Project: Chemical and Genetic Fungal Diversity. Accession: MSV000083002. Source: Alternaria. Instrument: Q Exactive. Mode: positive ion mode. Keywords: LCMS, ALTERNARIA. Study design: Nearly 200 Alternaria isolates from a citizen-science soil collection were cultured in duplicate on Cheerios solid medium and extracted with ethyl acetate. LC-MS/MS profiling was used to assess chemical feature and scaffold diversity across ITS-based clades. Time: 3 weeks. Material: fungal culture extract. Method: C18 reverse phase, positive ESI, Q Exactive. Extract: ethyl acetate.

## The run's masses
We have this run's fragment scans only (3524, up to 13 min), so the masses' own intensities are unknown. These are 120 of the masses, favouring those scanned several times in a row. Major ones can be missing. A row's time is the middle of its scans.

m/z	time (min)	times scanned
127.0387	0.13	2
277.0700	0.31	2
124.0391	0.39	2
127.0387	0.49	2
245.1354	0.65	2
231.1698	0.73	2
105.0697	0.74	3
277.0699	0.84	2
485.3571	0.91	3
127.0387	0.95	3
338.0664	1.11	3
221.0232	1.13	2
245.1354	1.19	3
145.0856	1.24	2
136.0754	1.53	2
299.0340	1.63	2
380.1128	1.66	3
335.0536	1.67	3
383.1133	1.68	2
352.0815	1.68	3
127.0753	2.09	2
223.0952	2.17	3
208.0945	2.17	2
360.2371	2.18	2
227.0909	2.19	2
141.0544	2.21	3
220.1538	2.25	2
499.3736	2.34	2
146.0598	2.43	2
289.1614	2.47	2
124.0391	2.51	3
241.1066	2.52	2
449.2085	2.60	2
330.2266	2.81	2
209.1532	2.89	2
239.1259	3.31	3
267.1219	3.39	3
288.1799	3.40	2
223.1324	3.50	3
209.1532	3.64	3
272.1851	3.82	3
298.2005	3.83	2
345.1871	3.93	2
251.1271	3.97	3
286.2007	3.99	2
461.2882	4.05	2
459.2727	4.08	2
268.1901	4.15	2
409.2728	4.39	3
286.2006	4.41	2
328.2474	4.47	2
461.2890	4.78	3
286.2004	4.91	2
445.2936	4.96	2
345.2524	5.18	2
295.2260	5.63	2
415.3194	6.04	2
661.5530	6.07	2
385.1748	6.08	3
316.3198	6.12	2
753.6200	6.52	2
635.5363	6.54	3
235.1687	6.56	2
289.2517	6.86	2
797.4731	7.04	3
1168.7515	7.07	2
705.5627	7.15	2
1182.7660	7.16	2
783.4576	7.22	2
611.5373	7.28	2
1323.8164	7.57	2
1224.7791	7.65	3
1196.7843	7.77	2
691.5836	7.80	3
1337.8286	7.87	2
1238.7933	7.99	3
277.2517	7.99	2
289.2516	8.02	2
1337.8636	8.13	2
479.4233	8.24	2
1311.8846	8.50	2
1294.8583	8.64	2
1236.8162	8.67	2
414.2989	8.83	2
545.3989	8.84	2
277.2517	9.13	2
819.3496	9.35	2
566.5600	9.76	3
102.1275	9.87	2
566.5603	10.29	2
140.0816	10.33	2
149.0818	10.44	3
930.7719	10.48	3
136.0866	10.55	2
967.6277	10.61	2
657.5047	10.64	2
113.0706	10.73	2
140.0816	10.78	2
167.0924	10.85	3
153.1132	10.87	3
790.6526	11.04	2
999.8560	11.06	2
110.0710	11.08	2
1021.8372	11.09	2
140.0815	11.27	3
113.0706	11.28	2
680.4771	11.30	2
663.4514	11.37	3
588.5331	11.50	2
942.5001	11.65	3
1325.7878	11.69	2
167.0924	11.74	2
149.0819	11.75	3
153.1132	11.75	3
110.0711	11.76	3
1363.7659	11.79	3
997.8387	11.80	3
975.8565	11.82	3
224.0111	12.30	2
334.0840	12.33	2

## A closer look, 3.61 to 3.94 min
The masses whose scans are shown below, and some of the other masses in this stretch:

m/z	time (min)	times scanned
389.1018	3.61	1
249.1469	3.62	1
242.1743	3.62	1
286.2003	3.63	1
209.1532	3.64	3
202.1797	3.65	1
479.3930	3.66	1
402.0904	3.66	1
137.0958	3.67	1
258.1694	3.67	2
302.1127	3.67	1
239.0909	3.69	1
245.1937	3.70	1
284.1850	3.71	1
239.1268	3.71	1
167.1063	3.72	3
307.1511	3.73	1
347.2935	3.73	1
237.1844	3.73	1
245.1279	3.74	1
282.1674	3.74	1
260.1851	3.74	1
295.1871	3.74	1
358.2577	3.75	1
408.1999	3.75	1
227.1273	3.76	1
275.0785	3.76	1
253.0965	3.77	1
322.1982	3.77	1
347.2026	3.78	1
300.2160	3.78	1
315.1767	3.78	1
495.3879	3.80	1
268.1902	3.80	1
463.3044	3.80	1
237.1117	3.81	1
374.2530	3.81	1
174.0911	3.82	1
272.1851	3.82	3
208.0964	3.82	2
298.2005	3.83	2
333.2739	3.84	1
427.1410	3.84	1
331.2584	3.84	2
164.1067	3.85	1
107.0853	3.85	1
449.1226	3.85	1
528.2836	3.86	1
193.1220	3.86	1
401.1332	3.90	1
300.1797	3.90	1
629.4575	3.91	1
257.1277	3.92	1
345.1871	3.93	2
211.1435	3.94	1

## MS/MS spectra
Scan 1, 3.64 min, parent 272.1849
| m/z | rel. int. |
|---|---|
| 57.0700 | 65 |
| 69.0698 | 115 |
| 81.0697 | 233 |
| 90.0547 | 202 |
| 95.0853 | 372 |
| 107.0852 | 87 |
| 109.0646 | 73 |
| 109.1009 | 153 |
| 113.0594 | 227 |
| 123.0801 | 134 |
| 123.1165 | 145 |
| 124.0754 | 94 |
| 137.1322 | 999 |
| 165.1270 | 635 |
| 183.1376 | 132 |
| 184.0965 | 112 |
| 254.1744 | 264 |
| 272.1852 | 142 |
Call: The ion is C14H26NO4+.
Assigned peaks: 272.1852 precursor; 254.1744 C14H24NO3+ (loss of H2O); 184.0965 C9H14NO3+ (loss of C5H12O); 183.1376 C11H19O2+ (loss of C3H7NO2); 165.1270 C11H17O+; 137.1322 C10H17+; 124.0754 C7H10NO+; 123.0801 C8H11O+; 113.0594 C6H9O2+; 109.1009 C8H13+; 109.0646 C7H9O+; 107.0852 C8H11+; 95.0853 C7H11+; 90.0547 C3H8NO2+; 81.0697 C6H9+; 69.0698 C5H9+; 57.0700 C4H9+

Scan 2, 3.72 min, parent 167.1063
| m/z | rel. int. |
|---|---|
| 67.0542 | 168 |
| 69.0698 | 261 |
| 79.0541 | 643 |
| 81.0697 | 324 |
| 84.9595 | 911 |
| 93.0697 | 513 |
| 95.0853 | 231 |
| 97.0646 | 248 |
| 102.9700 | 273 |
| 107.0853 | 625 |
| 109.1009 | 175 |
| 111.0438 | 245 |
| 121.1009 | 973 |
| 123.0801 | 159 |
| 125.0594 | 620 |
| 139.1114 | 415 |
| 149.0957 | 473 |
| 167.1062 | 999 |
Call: Likely formula C10H14O2 ([M+H]+, ion C10H15O2+).
Candidates for C10H14O2 [M+H]+, with the chance of each: Perillic acid, C=C(C)C1CC=C(C(=O)O)CC1 0.20; myrtenic acid, CC1(C)C2CC=C(C(=O)O)C1C2 0.06; none of these 0.74
Assigned peaks: 167.1062 precursor; 149.0957 C10H13O+ (loss of H2O); 139.1114 C9H15O+ (loss of CO); 125.0594 C7H9O2+ (loss of C3H6); 123.0801 C8H11O+ (loss of C2H4O); 111.0438 C6H7O2+ (loss of C4H8); 109.1009 C8H13+ (loss of C2H2O2); 107.0853 C8H11+ (loss of C2H4O2); 97.0646 C6H9O+ (loss of C4H6O); 95.0853 C7H11+ (loss of C3H4O2); 93.0697 C7H9+ (loss of C3H6O2); 81.0697 C6H9+ (loss of C4H6O2); 79.0541 C6H7+ (loss of C4H8O2); 69.0698 C5H9+ (loss of C5H6O2); 67.0542 C5H7+

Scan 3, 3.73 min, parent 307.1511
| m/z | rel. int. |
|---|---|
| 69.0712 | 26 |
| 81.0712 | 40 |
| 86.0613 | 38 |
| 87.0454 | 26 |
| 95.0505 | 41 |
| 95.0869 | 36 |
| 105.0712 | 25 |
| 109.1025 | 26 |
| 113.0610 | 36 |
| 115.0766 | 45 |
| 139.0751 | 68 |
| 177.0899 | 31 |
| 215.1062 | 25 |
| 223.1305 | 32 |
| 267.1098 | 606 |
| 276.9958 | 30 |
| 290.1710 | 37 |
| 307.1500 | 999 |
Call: Ion formula probably C15H24NaO5+. Another ion of the same compound would help confirm this.

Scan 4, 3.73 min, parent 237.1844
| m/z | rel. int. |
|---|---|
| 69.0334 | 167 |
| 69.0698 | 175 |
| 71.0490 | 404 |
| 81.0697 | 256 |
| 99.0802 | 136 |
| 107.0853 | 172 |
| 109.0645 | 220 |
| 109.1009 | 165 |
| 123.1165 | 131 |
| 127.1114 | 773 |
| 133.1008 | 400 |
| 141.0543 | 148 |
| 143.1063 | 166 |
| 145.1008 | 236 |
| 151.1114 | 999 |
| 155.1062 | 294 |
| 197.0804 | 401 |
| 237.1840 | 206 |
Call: The ion is C15H25O2+.
Assigned peaks: 237.1840 precursor; 155.1062 C9H15O2+ (loss of C6H10); 151.1114 C10H15O+ (loss of C5H10O); 143.1063 C8H15O2+ (loss of C7H10); 133.1008 C10H13+; 127.1114 C8H15O+; 109.1009 C8H13+; 109.0645 C7H9O+; 107.0853 C8H11+; 99.0802 C6H11O+; 81.0697 C6H9+; 71.0490 C4H7O+; 69.0698 C5H9+; 69.0334 C4H5O+

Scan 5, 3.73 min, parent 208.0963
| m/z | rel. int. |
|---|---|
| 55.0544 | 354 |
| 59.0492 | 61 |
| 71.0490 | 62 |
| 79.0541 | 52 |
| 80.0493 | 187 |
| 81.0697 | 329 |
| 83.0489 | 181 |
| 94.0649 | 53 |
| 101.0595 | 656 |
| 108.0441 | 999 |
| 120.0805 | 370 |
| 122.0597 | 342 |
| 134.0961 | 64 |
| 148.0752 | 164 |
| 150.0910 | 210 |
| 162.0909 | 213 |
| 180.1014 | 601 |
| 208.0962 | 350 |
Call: The ion is C11H14NO3+.
Assigned peaks: 208.0962 precursor; 180.1014 C10H14NO2+ (loss of CO); 162.0909 C10H12NO+ (loss of CH2O2); 150.0910 C9H12NO+ (loss of C2H2O2); 148.0752 C9H10NO+ (loss of C2H4O2); 134.0961 C9H12N+ (loss of C2H2O3); 122.0597 C7H8NO+ (loss of C4H6O2); 120.0805 C8H10N+ (loss of C3H4O3); 108.0441 C6H6NO+; 101.0595 C5H9O2+; 94.0649 C6H8N+; 83.0489 C5H7O+; 81.0697 C6H9+; 80.0493 C5H6N+; 79.0541 C6H7+; 71.0490 C4H7O+; 59.0492 C3H7O+; 55.0544 C4H7+

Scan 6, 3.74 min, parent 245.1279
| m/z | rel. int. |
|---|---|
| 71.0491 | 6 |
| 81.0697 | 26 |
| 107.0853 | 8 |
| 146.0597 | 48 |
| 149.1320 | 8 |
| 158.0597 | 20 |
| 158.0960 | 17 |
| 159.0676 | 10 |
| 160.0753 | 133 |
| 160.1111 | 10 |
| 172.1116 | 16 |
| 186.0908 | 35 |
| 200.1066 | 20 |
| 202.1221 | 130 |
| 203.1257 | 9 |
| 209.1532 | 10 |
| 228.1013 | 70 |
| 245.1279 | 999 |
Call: The ion is C14H17N2O2+.
Assigned peaks: 245.1279 precursor; 228.1013 C14H14NO2+ (loss of NH3); 202.1221 C13H16NO+ (loss of HNCO); 200.1066 C13H14NO+ (loss of CH3NO); 186.0908 C12H12NO+ (loss of C2H5NO); 172.1116 C12H14N+ (loss of C2H3NO2); 160.1111 C11H14N+ (loss of C3H3NO2); 160.0753 C10H10NO+ (loss of C4H7NO); 158.0960 C11H12N+ (loss of C3H5NO2); 158.0597 C10H8NO+ (loss of C4H9NO); 149.1320 C11H17+ (loss of C3N2O2); 146.0597 C9H8NO+ (loss of C5H9NO); 107.0853 C8H11+; 81.0697 C6H9+; 71.0491 C4H7O+

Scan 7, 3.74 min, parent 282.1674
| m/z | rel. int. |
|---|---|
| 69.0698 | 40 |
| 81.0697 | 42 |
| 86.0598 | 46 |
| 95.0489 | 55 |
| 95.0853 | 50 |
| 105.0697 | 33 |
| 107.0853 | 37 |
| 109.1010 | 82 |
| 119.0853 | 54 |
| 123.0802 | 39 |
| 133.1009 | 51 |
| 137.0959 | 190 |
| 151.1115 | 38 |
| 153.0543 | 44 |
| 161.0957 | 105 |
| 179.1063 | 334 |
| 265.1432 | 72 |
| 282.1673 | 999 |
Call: Likely formula C13H25NO4 ([M+Na]+, ion C13H25NNaO4+). Class: Carboxylic acids and derivatives. Another ion of the same compound would help confirm this.
Assigned peaks: 282.1673 precursor; 179.1063 C11H15O2+; 161.0957 C11H13O+; 153.0543 C8H9O3+; 151.1115 C10H15O+; 137.0959 C9H13O+; 133.1009 C10H13+; 123.0802 C8H11O+; 119.0853 C9H11+; 109.1010 C8H13+; 107.0853 C8H11+; 105.0697 C8H9+; 95.0853 C7H11+; 95.0489 C6H7O+; 86.0598 C4H8NO+; 81.0697 C6H9+; 69.0698 C5H9+

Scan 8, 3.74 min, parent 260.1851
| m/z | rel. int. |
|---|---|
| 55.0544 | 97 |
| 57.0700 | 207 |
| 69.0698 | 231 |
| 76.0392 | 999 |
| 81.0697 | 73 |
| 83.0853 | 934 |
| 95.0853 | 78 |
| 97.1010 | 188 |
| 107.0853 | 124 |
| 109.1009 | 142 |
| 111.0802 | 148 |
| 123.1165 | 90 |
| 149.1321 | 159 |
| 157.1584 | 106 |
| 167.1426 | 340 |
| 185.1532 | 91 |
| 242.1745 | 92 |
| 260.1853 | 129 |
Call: Appears at about the same time as scan 7, and together they fit one molecule, C13H25NO4, as [M+Na]+ there and [M+H]+ here. So this ion is probably C13H26NO4+.
Assigned peaks: 260.1853 precursor; 242.1745 C13H24NO3+ (loss of H2O); 185.1532 C11H21O2+ (loss of C2H5NO2); 167.1426 C11H19O+ (loss of C2H7NO3); 157.1584 C10H21O+; 149.1321 C11H17+; 111.0802 C7H11O+; 109.1009 C8H13+; 107.0853 C8H11+; 97.1010 C7H13+; 95.0853 C7H11+; 83.0853 C6H11+; 81.0697 C6H9+; 76.0392 C2H6NO2+; 69.0698 C5H9+; 57.0700 C4H9+; 55.0544 C4H7+

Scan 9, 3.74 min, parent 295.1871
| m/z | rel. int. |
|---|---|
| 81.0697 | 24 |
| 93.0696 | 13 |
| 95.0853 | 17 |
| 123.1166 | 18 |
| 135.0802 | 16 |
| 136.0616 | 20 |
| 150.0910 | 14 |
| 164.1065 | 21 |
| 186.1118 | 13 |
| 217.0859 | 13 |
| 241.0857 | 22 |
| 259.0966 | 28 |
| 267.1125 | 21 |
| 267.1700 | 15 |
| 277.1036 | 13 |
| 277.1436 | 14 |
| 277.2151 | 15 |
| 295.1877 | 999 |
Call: Ion formula probably C15H28NaO4+. Another ion of the same compound would help confirm this.

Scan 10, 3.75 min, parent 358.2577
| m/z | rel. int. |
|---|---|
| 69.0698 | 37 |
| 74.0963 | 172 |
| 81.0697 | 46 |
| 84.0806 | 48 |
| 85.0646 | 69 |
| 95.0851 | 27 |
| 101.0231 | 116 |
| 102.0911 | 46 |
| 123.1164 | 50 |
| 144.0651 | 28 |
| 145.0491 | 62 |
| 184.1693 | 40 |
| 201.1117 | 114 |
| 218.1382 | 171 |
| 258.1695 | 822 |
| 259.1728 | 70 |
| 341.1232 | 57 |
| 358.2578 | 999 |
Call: Likely formula C19H35NO5 ([M+H]+, ion C19H36NO5+).
Candidates for C19H35NO5 [M+H]+, with the chance of each: CCCCOC(=O)CCC(=O)OCCN1C(C)(C)CC(O)CC1(C)C (in silico) 0.20; CC(C)COC(=O)CCC(=O)OCCN1C(C)(C)CC(O)CC1(C)C (in silico) 0.03; none of these 0.77
Assigned peaks: 358.2578 precursor; 258.1695 C13H24NO4+; 218.1382 C10H20NO4+; 201.1117 C10H17O4+; 184.1693 C11H22NO+; 145.0491 C6H9O4+; 102.0911 C5H12NO+; 101.0231 C4H5O3+; 85.0646 C5H9O+; 84.0806 C5H10N+; 81.0697 C6H9+; 74.0963 C4H12N+; 69.0698 C5H9+

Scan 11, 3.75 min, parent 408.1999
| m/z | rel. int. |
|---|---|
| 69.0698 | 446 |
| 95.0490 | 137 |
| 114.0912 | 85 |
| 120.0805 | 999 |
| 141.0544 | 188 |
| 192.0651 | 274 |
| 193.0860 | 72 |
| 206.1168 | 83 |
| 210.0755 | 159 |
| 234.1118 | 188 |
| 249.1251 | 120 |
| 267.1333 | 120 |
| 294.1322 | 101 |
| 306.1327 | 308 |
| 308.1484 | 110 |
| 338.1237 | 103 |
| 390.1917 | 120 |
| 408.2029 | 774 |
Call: Formula C21H29NO7 ([M+H]+), rings plus double bonds: 8. No structure assigned.
Assigned peaks: 408.2029 precursor; 390.1917 C21H28NO6+ (loss of H2O); 338.1237 C16H20NO7+ (loss of C5H10); 308.1484 C16H22NO5+; 306.1327 C16H20NO5+; 294.1322 C15H20NO5+; 234.1118 C13H16NO3+; 210.0755 C10H12NO4+; 206.1168 C12H16NO2+; 193.0860 C11H13O3+; 192.0651 C10H10NO3+; 141.0544 C7H9O3+; 120.0805 C8H10N+; 114.0912 C6H12NO+; 95.0490 C6H7O+; 69.0698 C5H9+

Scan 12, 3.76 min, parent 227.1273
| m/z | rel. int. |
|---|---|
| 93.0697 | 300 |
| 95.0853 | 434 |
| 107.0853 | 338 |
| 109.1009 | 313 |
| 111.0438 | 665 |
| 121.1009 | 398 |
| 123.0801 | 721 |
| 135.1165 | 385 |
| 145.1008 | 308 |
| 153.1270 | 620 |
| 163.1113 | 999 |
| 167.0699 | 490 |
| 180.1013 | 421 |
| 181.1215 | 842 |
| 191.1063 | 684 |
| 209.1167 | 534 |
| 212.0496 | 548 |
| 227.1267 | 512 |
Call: Level 4: C12H19O4+.
Assigned peaks: 227.1267 precursor; 209.1167 C12H17O3+ (loss of H2O); 191.1063 C12H15O2+ (loss of 2 H2O); 181.1215 C11H17O2+ (loss of CH2O2); 167.0699 C9H11O3+ (loss of C3H8O); 163.1113 C11H15O+ (loss of CH2O2 + H2O); 153.1270 C10H17O+ (loss of C2H2O3); 145.1008 C11H13+; 135.1165 C10H15+ (loss of C2H4O4); 123.0801 C8H11O+; 111.0438 C6H7O2+; 109.1009 C8H13+; 107.0853 C8H11+; 95.0853 C7H11+; 93.0697 C7H9+

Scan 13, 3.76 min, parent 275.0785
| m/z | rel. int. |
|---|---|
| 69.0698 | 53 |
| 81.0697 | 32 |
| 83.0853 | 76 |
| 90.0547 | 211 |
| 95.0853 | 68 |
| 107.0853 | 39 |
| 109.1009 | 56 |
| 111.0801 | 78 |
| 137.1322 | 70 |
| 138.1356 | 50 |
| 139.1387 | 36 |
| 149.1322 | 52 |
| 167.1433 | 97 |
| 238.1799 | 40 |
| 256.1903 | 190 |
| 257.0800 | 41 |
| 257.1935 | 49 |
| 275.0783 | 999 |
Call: By mass alone: 111.0801 C7H11O+, 109.1009 C8H13+, 107.0853 C8H11+, 95.0853 C7H11+, 90.0547 C3H8NO2+, 83.0853 C6H11+, 81.0697 C6H9+, 69.0698 C5H9+. No formula scored well. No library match.

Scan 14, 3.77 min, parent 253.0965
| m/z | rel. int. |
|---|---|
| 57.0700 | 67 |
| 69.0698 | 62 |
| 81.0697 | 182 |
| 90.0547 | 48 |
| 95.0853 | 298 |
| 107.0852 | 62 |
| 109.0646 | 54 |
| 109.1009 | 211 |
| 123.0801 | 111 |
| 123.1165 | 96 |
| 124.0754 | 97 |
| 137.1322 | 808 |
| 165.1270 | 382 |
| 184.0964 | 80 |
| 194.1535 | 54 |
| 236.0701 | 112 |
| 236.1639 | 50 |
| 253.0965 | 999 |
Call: Mass differences fit NH3 to 236.0701. By mass alone: 165.1270 C11H17O+, 123.0801 C8H11O+, 109.0646 C7H9O+, 95.0853 C7H11+, 90.0547 C3H8NO2+, 81.0697 C6H9+, 69.0698 C5H9+, 57.0700 C4H9+. No formula scored well. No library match.

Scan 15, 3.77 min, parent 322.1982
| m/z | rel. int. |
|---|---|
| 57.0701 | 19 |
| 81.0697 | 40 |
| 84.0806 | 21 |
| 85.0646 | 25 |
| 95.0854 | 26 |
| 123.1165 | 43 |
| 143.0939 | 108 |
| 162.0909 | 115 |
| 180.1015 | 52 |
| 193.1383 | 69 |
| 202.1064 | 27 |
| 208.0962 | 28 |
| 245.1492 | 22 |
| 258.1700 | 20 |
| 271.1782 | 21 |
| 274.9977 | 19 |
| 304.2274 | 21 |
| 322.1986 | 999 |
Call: The ion is C16H29NNaO4+. Another ion of the same compound would help confirm this.
Assigned peaks: 322.1986 precursor; 258.1700 C13H24NO4+ (loss of C3H5Na); 202.1064 C9H16NO4+; 180.1015 C10H14NO2+; 162.0909 C10H12NO+; 95.0854 C7H11+; 85.0646 C5H9O+; 84.0806 C5H10N+; 81.0697 C6H9+; 57.0701 C4H9+

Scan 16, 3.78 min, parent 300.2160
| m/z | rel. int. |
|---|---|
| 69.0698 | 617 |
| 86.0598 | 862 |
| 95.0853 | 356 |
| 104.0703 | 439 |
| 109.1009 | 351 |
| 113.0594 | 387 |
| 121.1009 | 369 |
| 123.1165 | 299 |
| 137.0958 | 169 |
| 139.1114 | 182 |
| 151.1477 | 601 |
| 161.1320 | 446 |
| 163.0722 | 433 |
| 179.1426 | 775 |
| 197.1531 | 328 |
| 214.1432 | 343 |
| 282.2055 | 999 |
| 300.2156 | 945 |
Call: The ion is C16H30NO4+.
Assigned peaks: 300.2156 precursor; 282.2055 C16H28NO3+ (loss of H2O); 214.1432 C11H20NO3+ (loss of C5H10O); 197.1531 C12H21O2+; 179.1426 C12H19O+; 161.1320 C12H17+; 151.1477 C11H19+; 139.1114 C9H15O+; 137.0958 C9H13O+; 113.0594 C6H9O2+; 109.1009 C8H13+; 104.0703 C4H10NO2+; 95.0853 C7H11+; 86.0598 C4H8NO+; 69.0698 C5H9+

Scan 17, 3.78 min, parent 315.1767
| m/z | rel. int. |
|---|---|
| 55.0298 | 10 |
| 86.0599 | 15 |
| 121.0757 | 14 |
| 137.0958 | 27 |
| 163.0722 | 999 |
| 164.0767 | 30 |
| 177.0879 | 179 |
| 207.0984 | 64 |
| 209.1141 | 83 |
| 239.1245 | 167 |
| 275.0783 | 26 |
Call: The ion is C12H23N6O4+. Another ion of the same compound would help confirm this.
Assigned peaks: 239.1245 C9H15N6O2+ (loss of C3H8O2); 209.1141 C8H13N6O+; 163.0722 C6H7N6+

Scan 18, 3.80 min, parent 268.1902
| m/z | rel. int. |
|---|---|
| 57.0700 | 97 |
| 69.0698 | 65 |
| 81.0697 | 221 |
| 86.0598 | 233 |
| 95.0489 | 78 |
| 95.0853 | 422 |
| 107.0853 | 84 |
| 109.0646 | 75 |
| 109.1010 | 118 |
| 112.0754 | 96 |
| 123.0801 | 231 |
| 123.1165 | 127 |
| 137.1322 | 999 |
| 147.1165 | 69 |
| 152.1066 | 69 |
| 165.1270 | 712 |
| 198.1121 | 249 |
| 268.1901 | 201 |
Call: The ion is C15H26NO3+.
Assigned peaks: 268.1901 precursor; 198.1121 C10H16NO3+ (loss of C5H10); 165.1270 C11H17O+; 152.1066 C9H14NO+; 147.1165 C11H15+; 137.1322 C10H17+; 123.0801 C8H11O+; 112.0754 C6H10NO+; 109.1010 C8H13+; 109.0646 C7H9O+; 107.0853 C8H11+; 95.0853 C7H11+; 95.0489 C6H7O+; 86.0598 C4H8NO+; 81.0697 C6H9+; 69.0698 C5H9+; 57.0700 C4H9+

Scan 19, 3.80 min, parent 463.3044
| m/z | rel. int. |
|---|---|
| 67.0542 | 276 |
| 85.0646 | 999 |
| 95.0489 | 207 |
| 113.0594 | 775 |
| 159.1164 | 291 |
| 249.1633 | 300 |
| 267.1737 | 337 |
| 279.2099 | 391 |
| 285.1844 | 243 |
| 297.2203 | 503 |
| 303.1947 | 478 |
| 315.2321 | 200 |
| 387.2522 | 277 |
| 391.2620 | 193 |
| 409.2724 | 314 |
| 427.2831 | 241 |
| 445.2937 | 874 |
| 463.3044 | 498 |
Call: The ion is C27H43O6+.
Assigned peaks: 463.3044 precursor; 445.2937 C27H41O5+ (loss of H2O); 427.2831 C27H39O4+ (loss of 2 H2O); 409.2724 C27H37O3+ (loss of 3 H2O); 391.2620 C27H35O2+; 387.2522 C24H35O4+ (loss of C3H8O2); 315.2321 C21H31O2+; 303.1947 C19H27O3+; 297.2203 C21H29O+; 285.1844 C19H25O2+; 249.1633 C19H21+; 159.1164 C12H15+; 113.0594 C6H9O2+; 95.0489 C6H7O+; 85.0646 C5H9O+; 67.0542 C5H7+

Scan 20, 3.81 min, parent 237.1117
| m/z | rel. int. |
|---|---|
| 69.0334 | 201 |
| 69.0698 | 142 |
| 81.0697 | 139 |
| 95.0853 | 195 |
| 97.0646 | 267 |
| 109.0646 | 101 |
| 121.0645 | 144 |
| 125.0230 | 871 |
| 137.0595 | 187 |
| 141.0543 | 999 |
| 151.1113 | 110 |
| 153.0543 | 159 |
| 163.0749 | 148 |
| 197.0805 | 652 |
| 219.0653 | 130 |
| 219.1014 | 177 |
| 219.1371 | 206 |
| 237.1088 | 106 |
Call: Likely formula C13H16O4 ([M+H]+, ion C13H17O4+).
Candidates for C13H16O4 [M+H]+, with the chance of each: CC=CC=CC(O)Cc1cc(O)c(C)c(=O)o1 0.24; 6-[(3E,5E)-2-hydroxyhepta-3,5-dienyl]-4-methoxypyran-2-one, CC=CC=CC(O)Cc1cc(OC)cc(=O)o1 0.04; none of these 0.72
Assigned peaks: 237.1088 precursor; 219.1014 C13H15O3+ (loss of H2O); 197.0805 C10H13O4+ (loss of C3H4); 163.0749 C10H11O2+ (loss of C3H6O2); 153.0543 C8H9O3+ (loss of C5H8O); 151.1113 C10H15O+ (loss of C3H2O3); 141.0543 C7H9O3+ (loss of C6H8O); 137.0595 C8H9O2+; 125.0230 C6H5O3+; 121.0645 C8H9O+; 109.0646 C7H9O+; 97.0646 C6H9O+; 95.0853 C7H11+; 81.0697 C6H9+; 69.0698 C5H9+; 69.0334 C4H5O+

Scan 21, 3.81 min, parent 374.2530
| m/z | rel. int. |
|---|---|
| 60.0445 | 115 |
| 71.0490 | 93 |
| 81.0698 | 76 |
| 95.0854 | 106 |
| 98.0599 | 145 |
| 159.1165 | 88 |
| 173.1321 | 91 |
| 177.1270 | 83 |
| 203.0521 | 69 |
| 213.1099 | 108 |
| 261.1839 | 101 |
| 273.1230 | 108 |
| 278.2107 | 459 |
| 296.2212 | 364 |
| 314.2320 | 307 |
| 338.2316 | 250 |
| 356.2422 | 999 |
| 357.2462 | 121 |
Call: Likely formula C19H35NO6 ([M+H]+, ion C19H36NO6+).
Assigned peaks: 356.2422 C19H34NO5+ (loss of H2O); 338.2316 C19H32NO4+ (loss of 2 H2O); 314.2320 C17H32NO4+ (loss of C2H4O2); 296.2212 C17H30NO3+ (loss of C2H6O3); 278.2107 C17H28NO2+; 261.1839 C17H25O2+; 177.1270 C12H17O+; 173.1321 C13H17+; 159.1165 C12H15+; 98.0599 C5H8NO+; 95.0854 C7H11+; 81.0698 C6H9+; 71.0490 C4H7O+; 60.0445 C2H6NO+

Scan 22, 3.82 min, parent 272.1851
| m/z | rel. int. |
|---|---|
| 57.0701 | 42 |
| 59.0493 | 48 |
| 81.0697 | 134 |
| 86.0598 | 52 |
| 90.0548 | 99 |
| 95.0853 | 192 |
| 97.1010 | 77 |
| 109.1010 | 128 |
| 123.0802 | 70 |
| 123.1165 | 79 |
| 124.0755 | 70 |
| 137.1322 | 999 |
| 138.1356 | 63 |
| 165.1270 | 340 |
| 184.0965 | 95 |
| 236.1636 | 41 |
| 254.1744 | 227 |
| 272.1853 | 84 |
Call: The ion is C14H26NO4+.
Assigned peaks: 272.1853 precursor; 254.1744 C14H24NO3+ (loss of H2O); 236.1636 C14H22NO2+ (loss of 2 H2O); 184.0965 C9H14NO3+ (loss of C5H12O); 165.1270 C11H17O+; 137.1322 C10H17+; 124.0755 C7H10NO+; 123.0802 C8H11O+; 109.1010 C8H13+; 97.1010 C7H13+; 95.0853 C7H11+; 90.0548 C3H8NO2+; 86.0598 C4H8NO+; 81.0697 C6H9+; 59.0493 C3H7O+; 57.0701 C4H9+

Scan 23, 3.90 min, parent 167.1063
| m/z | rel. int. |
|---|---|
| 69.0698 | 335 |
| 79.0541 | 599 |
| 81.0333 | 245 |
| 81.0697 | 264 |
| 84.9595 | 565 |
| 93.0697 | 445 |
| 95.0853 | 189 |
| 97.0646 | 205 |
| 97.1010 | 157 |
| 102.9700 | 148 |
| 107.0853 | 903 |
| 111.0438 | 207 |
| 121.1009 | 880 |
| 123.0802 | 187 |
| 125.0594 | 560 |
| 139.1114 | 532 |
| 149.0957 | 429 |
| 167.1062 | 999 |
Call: The ion is C10H15O2+.
Assigned peaks: 167.1062 precursor; 149.0957 C10H13O+ (loss of H2O); 139.1114 C9H15O+ (loss of CO); 125.0594 C7H9O2+ (loss of C3H6); 123.0802 C8H11O+ (loss of C2H4O); 111.0438 C6H7O2+ (loss of C4H8); 107.0853 C8H11+ (loss of C2H4O2); 97.1010 C7H13+ (loss of C3H2O2); 97.0646 C6H9O+ (loss of C4H6O); 95.0853 C7H11+ (loss of C3H4O2); 93.0697 C7H9+ (loss of C3H6O2); 81.0697 C6H9+ (loss of C4H6O2); 81.0333 C5H5O+ (loss of C5H10O); 79.0541 C6H7+ (loss of C4H8O2); 69.0698 C5H9+ (loss of C5H6O2)

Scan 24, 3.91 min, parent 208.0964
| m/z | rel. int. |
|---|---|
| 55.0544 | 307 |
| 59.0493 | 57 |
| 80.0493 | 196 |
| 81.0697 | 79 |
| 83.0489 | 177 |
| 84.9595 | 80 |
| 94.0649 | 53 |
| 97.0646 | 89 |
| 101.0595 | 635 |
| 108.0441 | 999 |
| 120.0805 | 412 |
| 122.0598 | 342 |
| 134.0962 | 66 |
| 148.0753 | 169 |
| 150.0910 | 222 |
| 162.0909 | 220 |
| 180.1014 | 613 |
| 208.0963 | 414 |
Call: The ion is C11H14NO3+.
Candidates, with the chance of each: 5-[2-formyl-5-(hydroxymethyl)pyrrol-1-yl]pentanoic acid, O=Cc1ccc(CO)n1CCCCC(=O)O as [M+H-H2O]+ (in silico) 0.06; CC(C)C1C(=O)OCc2ccc(C=O)n21 as [M+H]+ 0.06; CC(CC(=O)O)Cn1c(C=O)ccc1CO as [M+H-H2O]+ (in silico) 0.03; none of these 0.85
Assigned peaks: 208.0963 precursor; 180.1014 C10H14NO2+ (loss of CO); 162.0909 C10H12NO+ (loss of CH2O2); 150.0910 C9H12NO+ (loss of C2H2O2); 148.0753 C9H10NO+ (loss of C2H4O2); 134.0962 C9H12N+ (loss of C2H2O3); 122.0598 C7H8NO+ (loss of C4H6O2); 120.0805 C8H10N+ (loss of C3H4O3); 108.0441 C6H6NO+; 101.0595 C5H9O2+; 97.0646 C6H9O+; 94.0649 C6H8N+; 83.0489 C5H7O+; 81.0697 C6H9+; 80.0493 C5H6N+; 59.0493 C3H7O+; 55.0544 C4H7+

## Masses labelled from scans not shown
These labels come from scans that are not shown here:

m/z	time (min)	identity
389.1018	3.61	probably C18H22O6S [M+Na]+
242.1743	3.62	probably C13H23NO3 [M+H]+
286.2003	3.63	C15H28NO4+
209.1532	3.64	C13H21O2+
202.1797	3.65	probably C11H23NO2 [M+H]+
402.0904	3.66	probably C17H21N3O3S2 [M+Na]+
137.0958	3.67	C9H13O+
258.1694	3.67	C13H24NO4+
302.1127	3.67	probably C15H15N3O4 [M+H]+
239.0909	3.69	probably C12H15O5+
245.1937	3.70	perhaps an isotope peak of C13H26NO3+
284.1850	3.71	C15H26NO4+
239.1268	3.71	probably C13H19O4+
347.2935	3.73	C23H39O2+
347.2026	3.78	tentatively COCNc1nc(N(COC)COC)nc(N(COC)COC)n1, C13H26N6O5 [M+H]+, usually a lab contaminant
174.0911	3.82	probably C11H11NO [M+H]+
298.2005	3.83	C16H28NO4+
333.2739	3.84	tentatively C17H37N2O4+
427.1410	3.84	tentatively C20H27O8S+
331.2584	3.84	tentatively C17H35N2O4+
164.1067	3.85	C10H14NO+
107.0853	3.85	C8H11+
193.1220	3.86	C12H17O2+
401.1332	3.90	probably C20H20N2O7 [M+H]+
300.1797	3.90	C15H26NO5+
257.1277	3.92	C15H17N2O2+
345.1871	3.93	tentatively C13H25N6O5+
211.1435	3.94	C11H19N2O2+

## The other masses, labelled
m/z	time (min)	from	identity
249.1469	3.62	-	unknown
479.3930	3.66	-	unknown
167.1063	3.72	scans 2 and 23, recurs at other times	probably C10H14O2 [M+H]+ (perhaps background, or a peak's tail)
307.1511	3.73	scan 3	tentatively C15H24NaO5+
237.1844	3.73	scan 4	C15H25O2+
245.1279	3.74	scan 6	C14H17N2O2+
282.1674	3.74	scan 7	probably C13H25NO4 [M+Na]+
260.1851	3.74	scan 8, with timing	probably [M+H]+ of the molecule that gives 282.1674 (C13H25NO4)
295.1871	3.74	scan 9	tentatively C15H28NaO4+
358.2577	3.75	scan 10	probably C19H35NO5 [M+H]+
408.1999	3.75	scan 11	probably C21H29NO7 [M+H]+
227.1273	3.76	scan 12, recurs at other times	C12H19O4+ (perhaps background, or a peak's tail)
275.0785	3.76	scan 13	unknown
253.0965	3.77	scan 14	unknown
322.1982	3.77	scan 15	probably C16H29NNaO4+
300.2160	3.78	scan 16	C16H30NO4+
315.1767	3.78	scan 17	probably C12H23N6O4+
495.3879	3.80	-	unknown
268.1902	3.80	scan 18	C15H26NO3+
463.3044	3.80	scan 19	C27H43O6+
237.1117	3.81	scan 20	probably C13H16O4 [M+H]+
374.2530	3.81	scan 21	probably C19H35NO6 [M+H]+
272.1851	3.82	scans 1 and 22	C14H26NO4+
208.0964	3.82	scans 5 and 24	C11H14NO3+
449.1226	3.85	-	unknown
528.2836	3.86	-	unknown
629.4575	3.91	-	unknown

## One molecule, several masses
- At 3.74 min, 2 masses probably come from one molecule, C13H25NO4: 282.1674 [M+Na]+ and 260.1851 [M+H]+.